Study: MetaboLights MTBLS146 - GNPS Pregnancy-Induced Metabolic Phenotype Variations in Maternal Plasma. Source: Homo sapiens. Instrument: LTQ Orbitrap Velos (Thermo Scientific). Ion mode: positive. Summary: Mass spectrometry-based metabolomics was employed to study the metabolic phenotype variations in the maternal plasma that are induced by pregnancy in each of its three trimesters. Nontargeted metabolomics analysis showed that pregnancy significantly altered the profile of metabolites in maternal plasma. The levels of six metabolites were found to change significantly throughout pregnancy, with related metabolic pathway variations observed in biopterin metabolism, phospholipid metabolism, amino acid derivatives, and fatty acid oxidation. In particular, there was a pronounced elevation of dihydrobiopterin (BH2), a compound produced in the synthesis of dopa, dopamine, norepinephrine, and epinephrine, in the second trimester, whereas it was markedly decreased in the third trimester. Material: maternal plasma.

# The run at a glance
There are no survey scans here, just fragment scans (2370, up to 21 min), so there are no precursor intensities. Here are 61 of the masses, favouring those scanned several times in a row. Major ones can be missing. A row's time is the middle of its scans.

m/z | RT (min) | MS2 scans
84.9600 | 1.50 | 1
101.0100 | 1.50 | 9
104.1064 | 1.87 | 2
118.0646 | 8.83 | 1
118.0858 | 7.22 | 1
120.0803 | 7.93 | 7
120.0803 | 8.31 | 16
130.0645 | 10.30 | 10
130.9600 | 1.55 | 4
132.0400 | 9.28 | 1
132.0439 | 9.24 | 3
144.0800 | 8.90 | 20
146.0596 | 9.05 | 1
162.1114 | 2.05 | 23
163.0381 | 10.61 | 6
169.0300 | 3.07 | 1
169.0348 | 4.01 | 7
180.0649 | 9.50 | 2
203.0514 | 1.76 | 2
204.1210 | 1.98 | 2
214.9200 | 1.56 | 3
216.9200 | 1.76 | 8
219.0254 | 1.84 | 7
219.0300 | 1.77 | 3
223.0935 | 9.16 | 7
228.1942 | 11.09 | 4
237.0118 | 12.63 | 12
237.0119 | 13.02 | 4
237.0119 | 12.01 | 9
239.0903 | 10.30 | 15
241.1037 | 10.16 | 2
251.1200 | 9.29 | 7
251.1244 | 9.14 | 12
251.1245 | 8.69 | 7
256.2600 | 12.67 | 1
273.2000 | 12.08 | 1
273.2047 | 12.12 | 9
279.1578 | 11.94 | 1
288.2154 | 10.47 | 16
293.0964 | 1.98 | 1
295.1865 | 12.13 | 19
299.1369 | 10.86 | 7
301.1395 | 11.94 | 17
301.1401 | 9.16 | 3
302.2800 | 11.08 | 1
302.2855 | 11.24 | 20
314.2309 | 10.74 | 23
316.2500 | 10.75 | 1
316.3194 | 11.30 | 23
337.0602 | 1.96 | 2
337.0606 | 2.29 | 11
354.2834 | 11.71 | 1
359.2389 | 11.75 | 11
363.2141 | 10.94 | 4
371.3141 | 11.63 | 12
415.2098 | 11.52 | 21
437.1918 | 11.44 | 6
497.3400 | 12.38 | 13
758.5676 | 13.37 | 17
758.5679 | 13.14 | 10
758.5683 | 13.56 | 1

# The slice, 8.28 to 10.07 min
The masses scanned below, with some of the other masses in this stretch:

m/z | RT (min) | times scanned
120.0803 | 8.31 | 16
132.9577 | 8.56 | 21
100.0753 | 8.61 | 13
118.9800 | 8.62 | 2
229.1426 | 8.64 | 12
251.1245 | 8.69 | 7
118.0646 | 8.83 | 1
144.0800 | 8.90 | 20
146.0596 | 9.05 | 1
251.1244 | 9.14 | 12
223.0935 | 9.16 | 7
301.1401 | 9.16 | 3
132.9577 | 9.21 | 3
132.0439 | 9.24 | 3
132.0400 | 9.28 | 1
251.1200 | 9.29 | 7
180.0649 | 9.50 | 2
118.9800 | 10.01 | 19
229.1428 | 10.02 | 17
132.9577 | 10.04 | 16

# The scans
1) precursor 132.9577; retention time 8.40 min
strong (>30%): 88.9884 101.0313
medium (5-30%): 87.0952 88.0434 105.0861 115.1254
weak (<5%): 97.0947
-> Likely inorganic or metal-containing ion. This scan alone may not settle the call. Estimated probability 0.74.

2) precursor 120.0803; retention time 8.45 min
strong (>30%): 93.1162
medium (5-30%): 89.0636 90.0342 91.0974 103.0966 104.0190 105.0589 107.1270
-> Best ion formula, uncertain: C8H10N+. This scan alone may not settle the call. Some main peaks are unassigned, so the spectrum may be mixed.

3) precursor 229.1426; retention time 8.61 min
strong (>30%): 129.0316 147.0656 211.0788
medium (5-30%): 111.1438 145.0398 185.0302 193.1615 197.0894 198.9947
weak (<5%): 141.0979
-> The ion is C12H21O4+. This scan alone may not settle the call. Some main peaks are unassigned, so the spectrum may be mixed.

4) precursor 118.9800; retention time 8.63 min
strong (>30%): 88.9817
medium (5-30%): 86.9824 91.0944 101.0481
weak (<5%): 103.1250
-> Likely inorganic or metal-containing ion. This scan alone may not settle the call. Estimated probability 0.78.

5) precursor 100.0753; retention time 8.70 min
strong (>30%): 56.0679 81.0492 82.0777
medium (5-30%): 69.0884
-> Best ion formula, uncertain: C5H10NO+. Some main peaks are unassigned, so the spectrum may be mixed.

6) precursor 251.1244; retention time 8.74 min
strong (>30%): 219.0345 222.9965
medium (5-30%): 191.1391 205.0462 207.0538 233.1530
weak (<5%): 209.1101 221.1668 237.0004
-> Best ion formula, uncertain: C12H20NaO4+. This ion alone may not settle the call. Some main peaks are unassigned, so the spectrum may be mixed.

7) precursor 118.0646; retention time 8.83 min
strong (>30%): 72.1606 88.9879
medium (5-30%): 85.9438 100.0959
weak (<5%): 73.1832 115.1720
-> Best ion formula, uncertain: C8H8N+. This scan alone may not settle the call. Some main peaks are unassigned, so the spectrum may be mixed.

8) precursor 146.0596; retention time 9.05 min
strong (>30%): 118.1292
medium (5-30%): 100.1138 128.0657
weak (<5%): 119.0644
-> Best ion formula, uncertain: C9H8NO+. This scan alone may not settle the call. Some main peaks are unassigned, so the spectrum may be mixed.

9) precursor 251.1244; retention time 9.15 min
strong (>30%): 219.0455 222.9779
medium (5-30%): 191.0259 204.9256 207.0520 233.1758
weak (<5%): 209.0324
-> The ion is C12H20NaO4+. This ion alone may not settle the call. Some main peaks are unassigned, so the spectrum may be mixed.

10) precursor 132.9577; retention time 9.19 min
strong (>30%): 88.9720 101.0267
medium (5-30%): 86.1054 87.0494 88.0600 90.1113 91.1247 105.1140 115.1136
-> Likely inorganic or metal-containing ion. This scan alone may not settle the call. Estimated probability 0.70.

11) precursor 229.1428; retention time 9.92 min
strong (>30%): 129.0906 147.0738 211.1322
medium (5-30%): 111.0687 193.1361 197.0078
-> Best ion formula, uncertain: C12H21O4+. This scan alone may not settle the call. Estimated probability 0.72.
Annotated peaks: 129.0906 C7H13O2+; 211.1322 C12H19O3+

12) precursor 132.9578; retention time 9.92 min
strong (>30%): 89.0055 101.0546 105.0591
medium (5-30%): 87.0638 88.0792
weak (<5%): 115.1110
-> Likely inorganic or metal-containing ion. This scan alone may not settle the call. Estimated probability 0.67.

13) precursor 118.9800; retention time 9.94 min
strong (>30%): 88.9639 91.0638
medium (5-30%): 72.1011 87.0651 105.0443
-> Likely inorganic or metal-containing ion. This scan alone may not settle the call. Estimated probability 0.78.

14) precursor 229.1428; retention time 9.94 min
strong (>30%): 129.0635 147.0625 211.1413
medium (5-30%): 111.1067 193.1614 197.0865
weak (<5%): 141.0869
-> Best ion formula, uncertain: C12H21O4+. This scan alone may not settle the call. Some main peaks are unassigned, so the spectrum may be mixed.

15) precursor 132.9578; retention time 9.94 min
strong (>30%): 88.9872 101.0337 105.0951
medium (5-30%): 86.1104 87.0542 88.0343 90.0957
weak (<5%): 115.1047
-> Likely inorganic or metal-containing ion. This scan alone may not settle the call. Estimated probability 0.75.

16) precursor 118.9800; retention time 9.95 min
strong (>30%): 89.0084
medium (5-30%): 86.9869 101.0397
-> Likely inorganic or metal-containing ion. This scan alone may not settle the call. Estimated probability 0.78.

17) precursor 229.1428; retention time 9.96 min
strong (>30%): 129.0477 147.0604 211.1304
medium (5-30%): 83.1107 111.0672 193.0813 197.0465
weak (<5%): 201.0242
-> The ion is C12H21O4+. This scan alone may not settle the call.

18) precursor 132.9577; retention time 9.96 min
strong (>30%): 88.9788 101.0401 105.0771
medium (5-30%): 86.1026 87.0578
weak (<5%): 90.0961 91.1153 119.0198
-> Likely inorganic or metal-containing ion. This scan alone may not settle the call. Estimated probability 0.77.

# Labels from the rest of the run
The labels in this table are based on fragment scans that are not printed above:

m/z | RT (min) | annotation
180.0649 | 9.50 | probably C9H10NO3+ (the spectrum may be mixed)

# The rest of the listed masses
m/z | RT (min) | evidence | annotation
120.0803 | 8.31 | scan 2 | tentatively C8H10N+ (the spectrum may be mixed)
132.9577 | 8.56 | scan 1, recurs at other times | probably an inorganic or metal-containing ion (perhaps background, or a peak's tail)
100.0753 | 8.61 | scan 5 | tentatively C5H10NO+ (the spectrum may be mixed)
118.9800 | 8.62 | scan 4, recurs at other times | probably an inorganic or metal-containing ion (perhaps background, or a peak's tail)
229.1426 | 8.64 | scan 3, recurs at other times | probably C12H21O4+ (the spectrum may be mixed) (perhaps background, or a peak's tail)
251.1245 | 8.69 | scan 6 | tentatively C12H20NaO4+ (the spectrum may be mixed)
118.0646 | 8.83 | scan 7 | tentatively C8H8N+ (the spectrum may be mixed)
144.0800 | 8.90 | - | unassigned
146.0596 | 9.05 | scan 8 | tentatively C9H8NO+ (the spectrum may be mixed)
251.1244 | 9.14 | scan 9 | probably C12H20NaO4+ (the spectrum may be mixed)
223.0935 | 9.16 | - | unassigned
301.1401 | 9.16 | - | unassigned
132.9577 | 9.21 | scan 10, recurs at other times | probably an inorganic or metal-containing ion (perhaps background, or a peak's tail)
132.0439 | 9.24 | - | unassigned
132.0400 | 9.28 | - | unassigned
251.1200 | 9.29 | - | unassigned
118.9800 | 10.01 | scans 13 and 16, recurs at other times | probably an inorganic or metal-containing ion (perhaps background, or a peak's tail)
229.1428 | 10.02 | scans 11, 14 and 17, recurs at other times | tentatively C12H21O4+ (perhaps background, or a peak's tail)
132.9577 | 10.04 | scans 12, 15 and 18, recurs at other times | probably an inorganic or metal-containing ion (perhaps background, or a peak's tail)